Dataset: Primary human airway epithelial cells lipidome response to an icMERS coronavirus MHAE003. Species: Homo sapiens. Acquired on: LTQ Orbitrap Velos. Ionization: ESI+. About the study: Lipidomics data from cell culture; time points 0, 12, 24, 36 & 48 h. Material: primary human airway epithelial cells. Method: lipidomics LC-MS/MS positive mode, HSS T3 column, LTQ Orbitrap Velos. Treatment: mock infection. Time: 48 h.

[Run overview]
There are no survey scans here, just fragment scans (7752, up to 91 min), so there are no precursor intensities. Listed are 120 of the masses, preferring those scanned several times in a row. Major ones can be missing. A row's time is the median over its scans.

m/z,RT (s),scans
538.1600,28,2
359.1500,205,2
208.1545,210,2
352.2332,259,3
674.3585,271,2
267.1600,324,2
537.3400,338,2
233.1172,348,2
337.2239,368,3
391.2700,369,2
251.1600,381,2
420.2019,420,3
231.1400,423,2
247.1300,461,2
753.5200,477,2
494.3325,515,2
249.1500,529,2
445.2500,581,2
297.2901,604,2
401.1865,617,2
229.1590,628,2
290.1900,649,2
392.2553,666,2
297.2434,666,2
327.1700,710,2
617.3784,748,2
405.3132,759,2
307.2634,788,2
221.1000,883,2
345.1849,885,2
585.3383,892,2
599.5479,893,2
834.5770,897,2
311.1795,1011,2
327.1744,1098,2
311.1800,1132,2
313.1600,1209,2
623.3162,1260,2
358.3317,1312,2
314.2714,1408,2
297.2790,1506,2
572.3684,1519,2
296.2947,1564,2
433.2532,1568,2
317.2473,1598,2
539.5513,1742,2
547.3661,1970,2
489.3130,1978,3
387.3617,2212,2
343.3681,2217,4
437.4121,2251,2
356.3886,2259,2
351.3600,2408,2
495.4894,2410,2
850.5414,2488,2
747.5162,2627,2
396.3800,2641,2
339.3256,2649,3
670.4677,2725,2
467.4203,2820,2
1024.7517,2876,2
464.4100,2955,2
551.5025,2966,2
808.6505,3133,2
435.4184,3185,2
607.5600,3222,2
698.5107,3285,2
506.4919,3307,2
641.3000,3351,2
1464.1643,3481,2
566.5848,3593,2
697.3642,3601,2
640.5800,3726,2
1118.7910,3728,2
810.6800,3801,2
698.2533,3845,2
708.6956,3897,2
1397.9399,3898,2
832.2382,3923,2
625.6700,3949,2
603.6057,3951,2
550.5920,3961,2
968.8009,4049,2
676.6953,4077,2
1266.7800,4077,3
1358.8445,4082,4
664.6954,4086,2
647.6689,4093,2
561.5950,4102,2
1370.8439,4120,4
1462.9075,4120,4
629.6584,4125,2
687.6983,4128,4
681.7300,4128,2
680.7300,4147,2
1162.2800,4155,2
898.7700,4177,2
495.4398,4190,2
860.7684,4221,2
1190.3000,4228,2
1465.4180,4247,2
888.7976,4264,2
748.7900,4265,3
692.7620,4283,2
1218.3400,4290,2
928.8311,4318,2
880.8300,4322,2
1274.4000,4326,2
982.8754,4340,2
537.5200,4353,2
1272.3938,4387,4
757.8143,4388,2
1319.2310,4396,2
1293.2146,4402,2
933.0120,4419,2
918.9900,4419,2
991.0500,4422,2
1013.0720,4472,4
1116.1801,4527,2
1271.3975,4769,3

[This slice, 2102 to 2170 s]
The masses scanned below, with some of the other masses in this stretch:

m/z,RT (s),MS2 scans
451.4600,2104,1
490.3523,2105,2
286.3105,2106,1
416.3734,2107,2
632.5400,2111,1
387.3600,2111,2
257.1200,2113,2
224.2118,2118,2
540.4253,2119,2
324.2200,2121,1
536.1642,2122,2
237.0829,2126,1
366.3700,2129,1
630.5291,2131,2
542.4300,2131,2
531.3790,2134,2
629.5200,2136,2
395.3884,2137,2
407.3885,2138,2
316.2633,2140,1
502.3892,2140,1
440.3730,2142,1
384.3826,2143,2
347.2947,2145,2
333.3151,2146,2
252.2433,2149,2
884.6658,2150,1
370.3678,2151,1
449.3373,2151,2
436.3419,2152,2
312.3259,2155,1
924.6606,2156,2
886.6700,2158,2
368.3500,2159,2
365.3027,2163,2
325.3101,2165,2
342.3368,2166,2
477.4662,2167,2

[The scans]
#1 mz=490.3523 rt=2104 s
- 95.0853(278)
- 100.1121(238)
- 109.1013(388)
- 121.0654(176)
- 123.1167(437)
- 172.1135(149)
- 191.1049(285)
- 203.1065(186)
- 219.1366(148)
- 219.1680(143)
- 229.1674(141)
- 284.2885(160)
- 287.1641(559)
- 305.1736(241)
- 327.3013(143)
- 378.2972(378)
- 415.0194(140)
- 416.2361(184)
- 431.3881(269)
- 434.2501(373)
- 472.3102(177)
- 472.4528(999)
Tentative composition C29H48NO5+. This scan alone may not settle the call.

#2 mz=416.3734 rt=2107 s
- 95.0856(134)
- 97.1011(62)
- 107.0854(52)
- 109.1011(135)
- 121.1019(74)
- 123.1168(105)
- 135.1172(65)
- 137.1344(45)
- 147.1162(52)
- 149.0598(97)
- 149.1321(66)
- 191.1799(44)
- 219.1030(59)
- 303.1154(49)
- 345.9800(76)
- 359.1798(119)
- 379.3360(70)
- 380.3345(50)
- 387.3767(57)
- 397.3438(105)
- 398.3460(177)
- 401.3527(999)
Tentative composition C24H50NO4+. This scan alone may not settle the call.

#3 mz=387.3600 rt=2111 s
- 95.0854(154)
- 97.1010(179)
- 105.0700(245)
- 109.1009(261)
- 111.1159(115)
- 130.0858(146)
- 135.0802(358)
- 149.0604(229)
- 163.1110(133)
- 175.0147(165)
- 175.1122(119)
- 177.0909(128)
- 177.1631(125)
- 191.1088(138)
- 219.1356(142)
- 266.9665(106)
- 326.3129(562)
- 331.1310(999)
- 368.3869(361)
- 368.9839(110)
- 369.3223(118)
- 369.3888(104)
Fragments with one fitting formula: 111.1159 C8H15+, 109.1009 C8H13+, 105.0700 C8H9+, 97.1010 C7H13+, 95.0854 C7H11+. No confident formula. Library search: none.

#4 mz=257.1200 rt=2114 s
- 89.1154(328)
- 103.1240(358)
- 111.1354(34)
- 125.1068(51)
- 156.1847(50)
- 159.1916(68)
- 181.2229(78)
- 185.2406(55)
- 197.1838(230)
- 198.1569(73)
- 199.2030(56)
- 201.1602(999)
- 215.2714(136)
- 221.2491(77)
No confident formula. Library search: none.

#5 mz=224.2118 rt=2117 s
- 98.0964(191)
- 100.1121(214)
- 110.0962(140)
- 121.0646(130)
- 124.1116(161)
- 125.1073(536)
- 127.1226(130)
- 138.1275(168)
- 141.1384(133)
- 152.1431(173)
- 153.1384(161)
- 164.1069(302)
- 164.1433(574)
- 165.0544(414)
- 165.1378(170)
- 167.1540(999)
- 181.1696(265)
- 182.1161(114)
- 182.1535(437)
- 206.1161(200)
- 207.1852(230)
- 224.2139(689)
C13H26N3+; most likely C13H25N3 as [M+H]+. No structure assigned. This scan alone may not settle the call. Estimated probability 0.81.
Peak assignments: 98.0964 = C6H12N+ (loss of C7H14N2); 100.1121 = C6H14N+ (loss of C7H12N2); 110.0962 = C7H12N+ (loss of C6H14N2); 124.1116 = C8H14N+ (loss of C5H12N2); 125.1073 = C7H13N2+ (loss of C6H13N); 127.1226 = C7H15N2+ (loss of C6H11N); 138.1275 = C9H16N+ (loss of C4H10N2); 141.1384 = C8H17N2+ (loss of C5H9N); 152.1431 = C10H18N+ (loss of C3H8N2); 153.1384 = C9H17N2+ (loss of C4H9N); 164.1433 = C11H18N+ (loss of C2H8N2); 165.1378 = C10H17N2+ (loss of C3H9N); 167.1540 = C10H19N2+ (loss of C3H7N); 181.1696 = C11H21N2+ (loss of C2H5N); 207.1852 = C13H23N2+ (loss of NH3); 224.2139 = C13H26N3+ (precursor)

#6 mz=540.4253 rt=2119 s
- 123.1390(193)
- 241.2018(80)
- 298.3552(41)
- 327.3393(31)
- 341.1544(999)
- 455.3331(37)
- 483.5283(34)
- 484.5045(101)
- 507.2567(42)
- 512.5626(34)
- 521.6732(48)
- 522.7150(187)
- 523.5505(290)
Composition C31H58NO6+; not identified further. This scan alone may not settle the call. Much of the strong signal is not assigned to this ion.

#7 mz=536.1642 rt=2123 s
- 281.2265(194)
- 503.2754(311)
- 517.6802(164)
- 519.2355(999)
Likely siloxane background ion. This scan alone may not settle the call. Estimated probability 0.93.

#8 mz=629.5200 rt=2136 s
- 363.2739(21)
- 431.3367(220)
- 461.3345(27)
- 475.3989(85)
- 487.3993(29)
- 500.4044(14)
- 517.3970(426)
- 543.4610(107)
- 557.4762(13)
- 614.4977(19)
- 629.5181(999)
Likely inorganic or metal-containing ion. This scan alone may not settle the call. Estimated probability 0.78.

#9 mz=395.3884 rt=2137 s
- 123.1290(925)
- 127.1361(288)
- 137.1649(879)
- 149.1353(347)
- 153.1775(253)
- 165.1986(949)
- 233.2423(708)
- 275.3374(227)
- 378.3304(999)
Composition C26H51O2+; not identified further. This scan alone may not settle the call. Much of the strong signal is not assigned to this ion.

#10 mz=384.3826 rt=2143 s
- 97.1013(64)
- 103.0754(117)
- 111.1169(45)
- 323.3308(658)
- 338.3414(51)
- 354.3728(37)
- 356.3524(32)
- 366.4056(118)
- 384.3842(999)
Tentative composition C24H50NO2+. Estimated probability 0.79.
Peak assignments: 97.1013 = C7H13+; 103.0754 = C5H11O2+; 111.1169 = C8H15+; 323.3308 = C22H43O+ (loss of C2H7NO); 338.3414 = C22H44NO+ (loss of C2H6O); 354.3728 = C23H48NO+ (loss of CH2O); 356.3524 = C22H46NO2+ (loss of C2H4); 384.3842 = C24H50NO2+ (precursor)

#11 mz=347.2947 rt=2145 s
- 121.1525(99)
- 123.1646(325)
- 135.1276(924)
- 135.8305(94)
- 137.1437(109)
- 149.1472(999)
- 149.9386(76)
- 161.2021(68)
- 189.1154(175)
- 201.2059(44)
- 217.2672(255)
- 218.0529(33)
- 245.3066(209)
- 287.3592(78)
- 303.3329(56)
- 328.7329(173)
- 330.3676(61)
Composition C23H39O2+; not identified further. This scan alone may not settle the call. Much of the strong signal is not assigned to this ion.

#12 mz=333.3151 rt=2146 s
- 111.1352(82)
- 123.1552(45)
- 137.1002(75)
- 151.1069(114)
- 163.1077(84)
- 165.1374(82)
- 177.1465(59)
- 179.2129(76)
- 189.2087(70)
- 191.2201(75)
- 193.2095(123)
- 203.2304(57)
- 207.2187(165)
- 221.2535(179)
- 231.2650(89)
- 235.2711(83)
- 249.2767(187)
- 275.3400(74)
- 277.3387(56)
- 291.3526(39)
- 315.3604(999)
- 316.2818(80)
Tentative composition C23H41O+. This scan alone may not settle the call. Much of the strong signal is not assigned to this ion.

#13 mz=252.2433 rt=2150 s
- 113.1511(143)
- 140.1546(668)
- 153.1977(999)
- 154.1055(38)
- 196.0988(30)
Composition C15H30N3+; not identified further. This scan alone may not settle the call. Much of the strong signal is not assigned to this ion.

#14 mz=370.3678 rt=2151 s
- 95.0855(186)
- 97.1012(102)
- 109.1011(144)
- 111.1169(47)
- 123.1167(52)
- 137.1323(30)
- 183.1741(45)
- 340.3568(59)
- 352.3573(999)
Tentatively 3-hydroxyoctadecanoyl amylamine, CCCCCCCCCCCCCCCC(O)CC(=O)NCCCCC or a related isomer (C23H47NO2, [M+H]+). Estimated probability 0.55.
Peak assignments: 95.0855 = C7H11+; 97.1012 = C7H13+; 109.1011 = C8H13+; 111.1169 = C8H15+; 123.1167 = C9H15+; 183.1741 = C12H23O+ (loss of C11H25NO); 340.3568 = C22H46NO+ (loss of CH2O); 352.3573 = C23H46NO+ (loss of H2O)

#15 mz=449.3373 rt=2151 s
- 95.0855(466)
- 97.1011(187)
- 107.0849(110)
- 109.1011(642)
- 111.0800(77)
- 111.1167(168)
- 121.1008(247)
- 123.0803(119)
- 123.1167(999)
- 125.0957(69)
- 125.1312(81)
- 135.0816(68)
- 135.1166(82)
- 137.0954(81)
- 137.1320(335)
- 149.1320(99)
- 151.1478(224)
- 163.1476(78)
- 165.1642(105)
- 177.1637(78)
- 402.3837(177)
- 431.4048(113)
Fragments with one fitting formula: 165.1642 C12H21+, 163.1476 C12H19+, 151.1478 C11H19+, 149.1320 C11H17+, 137.1320 C10H17+, 135.1166 C10H15+, 123.1167 C9H15+, 121.1008 C9H13+, 111.1167 C8H15+, 109.1011 C8H13+, 107.0849 C8H11+, 97.1011 C7H13+, 95.0855 C7H11+. No confident formula. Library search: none.

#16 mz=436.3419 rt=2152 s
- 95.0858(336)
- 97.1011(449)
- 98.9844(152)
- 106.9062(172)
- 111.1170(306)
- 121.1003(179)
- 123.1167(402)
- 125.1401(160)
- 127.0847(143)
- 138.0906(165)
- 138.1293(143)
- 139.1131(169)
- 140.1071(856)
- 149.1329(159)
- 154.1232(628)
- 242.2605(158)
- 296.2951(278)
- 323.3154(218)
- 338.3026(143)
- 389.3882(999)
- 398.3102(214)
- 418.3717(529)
Tentative composition C26H46NO4+. Estimated probability 0.79.
Peak assignments: 95.0858 = C7H11+; 97.1011 = C7H13+; 111.1170 = C8H15+; 121.1003 = C9H13+; 123.1167 = C9H15+; 138.0906 = C8H12NO+; 140.1071 = C8H14NO+; 149.1329 = C11H17+; 154.1232 = C9H16NO+; 296.2951 = C19H38NO+ (loss of C7H8O3)
Structure candidates, most likely first: CCCCC=CCCCCCCCCCCCCCC1=C(O)C(=O)C(C)=C(O)C1=O as [M+NH4]+, p=13%; (2,5-dioxopyrrolidin-1-yl) (Z)-docos-13-enoate, CCCCCCCCC=CCCCCCCCCCCCC(=O)ON1C(=O)CCC1=O as [M+H]+, p=3%; CC(CCCCCCCCCc1ccccc1)CC1(C)CC(C)C(CC(=O)O)OO1 as [M+NH4]+, p=3%; not listed, p=81%

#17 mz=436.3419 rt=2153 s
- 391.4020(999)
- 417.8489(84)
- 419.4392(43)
Tentative composition C26H46NO4+. This scan alone may not settle the call. Much of the strong signal is not assigned to this ion.

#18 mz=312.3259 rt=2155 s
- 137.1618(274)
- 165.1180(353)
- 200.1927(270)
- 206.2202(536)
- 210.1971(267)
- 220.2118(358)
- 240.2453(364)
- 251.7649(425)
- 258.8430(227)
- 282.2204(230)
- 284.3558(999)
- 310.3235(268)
Tentative composition C20H42NO+. Much of the strong signal is not assigned to this ion.

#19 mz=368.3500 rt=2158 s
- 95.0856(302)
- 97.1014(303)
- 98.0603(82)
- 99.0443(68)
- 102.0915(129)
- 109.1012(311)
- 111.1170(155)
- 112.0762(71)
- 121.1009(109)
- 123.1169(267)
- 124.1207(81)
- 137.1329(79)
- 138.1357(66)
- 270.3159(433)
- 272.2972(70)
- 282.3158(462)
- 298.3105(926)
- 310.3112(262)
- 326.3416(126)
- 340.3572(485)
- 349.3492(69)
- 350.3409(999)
Tentative composition C23H46NO2+. This scan alone may not settle the call. Estimated probability 0.63.
Peak assignments: 95.0856 = C7H11+; 97.1014 = C7H13+; 98.0603 = C5H8NO+; 99.0443 = C5H7O2+; 102.0915 = C5H12NO+; 109.1012 = C8H13+; 111.1170 = C8H15+; 112.0762 = C6H10NO+; 121.1009 = C9H13+; 123.1169 = C9H15+; 137.1329 = C10H17+; 270.3159 = C18H40N+ (loss of C5H6O2); 282.3158 = C19H40N+ (loss of C4H6O2); 298.3105 = C19H40NO+ (loss of C4H6O); 310.3112 = C20H40NO+ (loss of C3H6O); 326.3416 = C21H44NO+ (loss of C2H2O); 340.3572 = C22H46NO+ (loss of CO); 350.3409 = C23H44NO+ (loss of H2O)

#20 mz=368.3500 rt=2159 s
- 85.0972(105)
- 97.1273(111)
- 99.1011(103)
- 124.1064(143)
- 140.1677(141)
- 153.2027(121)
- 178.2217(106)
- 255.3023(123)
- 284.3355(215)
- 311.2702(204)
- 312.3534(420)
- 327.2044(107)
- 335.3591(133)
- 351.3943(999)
Tentative composition C23H46NO2+. This scan alone may not settle the call. Much of the strong signal is not assigned to this ion.

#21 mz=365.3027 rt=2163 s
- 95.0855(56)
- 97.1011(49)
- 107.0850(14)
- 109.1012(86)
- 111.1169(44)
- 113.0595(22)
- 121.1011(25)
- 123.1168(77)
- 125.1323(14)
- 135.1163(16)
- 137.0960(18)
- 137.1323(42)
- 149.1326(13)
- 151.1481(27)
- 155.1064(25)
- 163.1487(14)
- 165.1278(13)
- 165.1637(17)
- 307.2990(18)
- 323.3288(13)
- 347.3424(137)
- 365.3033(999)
Fragments with one fitting formula: 165.1637 C12H21+, 165.1278 C11H17O+, 163.1487 C12H19+, 151.1481 C11H19+, 149.1326 C11H17+, 137.1323 C10H17+, 135.1163 C10H15+, 125.1323 C9H17+, 123.1168 C9H15+, 121.1011 C9H13+, 111.1169 C8H15+, 109.1012 C8H13+, 107.0850 C8H11+, 97.1011 C7H13+, 95.0855 C7H11+. No confident formula. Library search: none.

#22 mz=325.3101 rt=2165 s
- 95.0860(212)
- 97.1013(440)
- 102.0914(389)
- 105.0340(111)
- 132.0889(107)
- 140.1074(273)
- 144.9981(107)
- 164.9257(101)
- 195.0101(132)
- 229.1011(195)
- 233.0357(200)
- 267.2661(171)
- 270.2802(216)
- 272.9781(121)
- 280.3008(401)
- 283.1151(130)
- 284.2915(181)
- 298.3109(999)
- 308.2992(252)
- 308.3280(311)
Composition C21H41O2+; not identified further. This ion alone may not settle the call.

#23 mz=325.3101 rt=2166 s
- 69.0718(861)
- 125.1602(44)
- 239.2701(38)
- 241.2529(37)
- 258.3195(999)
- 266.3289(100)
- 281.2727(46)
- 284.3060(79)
Composition C21H41O2+; not identified further. This ion alone may not settle the call. Much of the strong signal is not assigned to this ion.

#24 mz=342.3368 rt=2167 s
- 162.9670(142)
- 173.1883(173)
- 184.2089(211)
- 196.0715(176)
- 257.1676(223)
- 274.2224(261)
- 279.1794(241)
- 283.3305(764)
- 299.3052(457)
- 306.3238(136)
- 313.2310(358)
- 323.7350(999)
Tentative composition C21H44NO2+. Much of the strong signal is not assigned to this ion.

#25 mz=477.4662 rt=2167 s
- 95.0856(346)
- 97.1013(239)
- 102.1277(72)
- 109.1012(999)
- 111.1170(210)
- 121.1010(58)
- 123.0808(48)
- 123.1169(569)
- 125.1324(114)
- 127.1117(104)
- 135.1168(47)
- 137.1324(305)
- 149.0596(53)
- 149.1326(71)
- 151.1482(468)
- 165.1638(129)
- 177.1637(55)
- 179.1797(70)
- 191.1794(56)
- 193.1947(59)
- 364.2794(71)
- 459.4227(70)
Tentative composition C32H61O2+. Estimated probability 0.59.
Peak assignments: 95.0856 = C7H11+; 97.1013 = C7H13+; 109.1012 = C8H13+; 111.1170 = C8H15+; 121.1010 = C9H13+; 123.0808 = C8H11O+; 123.1169 = C9H15+; 125.1324 = C9H17+; 127.1117 = C8H15O+; 135.1168 = C10H15+; 137.1324 = C10H17+; 149.1326 = C11H17+; 151.1482 = C11H19+; 165.1638 = C12H21+; 177.1637 = C13H21+; 179.1797 = C13H23+; 191.1794 = C14H23+; 193.1947 = C14H25+

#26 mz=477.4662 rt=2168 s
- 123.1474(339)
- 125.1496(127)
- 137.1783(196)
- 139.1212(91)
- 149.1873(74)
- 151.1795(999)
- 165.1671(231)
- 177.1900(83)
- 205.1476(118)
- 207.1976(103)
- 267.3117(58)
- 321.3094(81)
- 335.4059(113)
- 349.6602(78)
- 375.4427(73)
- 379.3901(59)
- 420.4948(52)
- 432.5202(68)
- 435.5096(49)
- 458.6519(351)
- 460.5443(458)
Tentative composition C32H61O2+. This scan alone may not settle the call. Much of the strong signal is not assigned to this ion.

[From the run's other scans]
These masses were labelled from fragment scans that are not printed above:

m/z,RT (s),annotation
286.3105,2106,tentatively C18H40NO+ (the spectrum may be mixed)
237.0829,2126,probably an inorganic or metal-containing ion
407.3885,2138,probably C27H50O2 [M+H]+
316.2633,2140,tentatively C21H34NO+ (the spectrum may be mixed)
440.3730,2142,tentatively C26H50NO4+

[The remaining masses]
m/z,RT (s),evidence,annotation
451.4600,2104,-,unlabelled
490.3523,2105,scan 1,tentatively C29H48NO5+
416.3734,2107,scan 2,tentatively C24H50NO4+
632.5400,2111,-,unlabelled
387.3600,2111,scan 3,unlabelled
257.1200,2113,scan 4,unlabelled
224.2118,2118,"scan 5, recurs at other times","probably C13H25N3 [M+H]+ (perhaps background, or a peak's tail)"
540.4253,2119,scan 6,probably C31H58NO6+ (the spectrum may be mixed)
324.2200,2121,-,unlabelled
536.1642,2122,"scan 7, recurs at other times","probably a siloxane background ion (perhaps background, or a peak's tail)"
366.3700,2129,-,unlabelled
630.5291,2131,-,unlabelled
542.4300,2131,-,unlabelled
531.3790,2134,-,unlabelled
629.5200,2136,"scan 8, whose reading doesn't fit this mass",unlabelled
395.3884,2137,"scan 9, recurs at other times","probably C26H51O2+ (the spectrum may be mixed) (perhaps background, or a peak's tail)"
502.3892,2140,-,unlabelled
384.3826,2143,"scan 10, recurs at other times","tentatively C24H50NO2+ (perhaps background, or a peak's tail)"
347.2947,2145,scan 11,probably C23H39O2+ (the spectrum may be mixed)
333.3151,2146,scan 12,tentatively C23H41O+ (the spectrum may be mixed)
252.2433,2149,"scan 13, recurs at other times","probably C15H30N3+ (the spectrum may be mixed) (perhaps background, or a peak's tail)"
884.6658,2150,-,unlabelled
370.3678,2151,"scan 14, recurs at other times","tentatively 3-hydroxyoctadecanoyl amylamine or an isomer, C23H47NO2 [M+H]+ (perhaps background, or a peak's tail)"
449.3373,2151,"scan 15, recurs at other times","unlabelled (perhaps background, or a peak's tail)"
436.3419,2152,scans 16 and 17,tentatively C26H46NO4+
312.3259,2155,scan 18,tentatively C20H42NO+ (the spectrum may be mixed)
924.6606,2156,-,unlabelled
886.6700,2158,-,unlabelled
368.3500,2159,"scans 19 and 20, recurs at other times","tentatively C23H46NO2+ (perhaps background, or a peak's tail)"
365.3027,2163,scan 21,unlabelled
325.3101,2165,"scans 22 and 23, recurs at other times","probably C21H41O2+ (perhaps background, or a peak's tail)"
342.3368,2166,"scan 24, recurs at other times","tentatively C21H44NO2+ (the spectrum may be mixed) (perhaps background, or a peak's tail)"
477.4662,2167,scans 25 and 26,tentatively C32H61O2+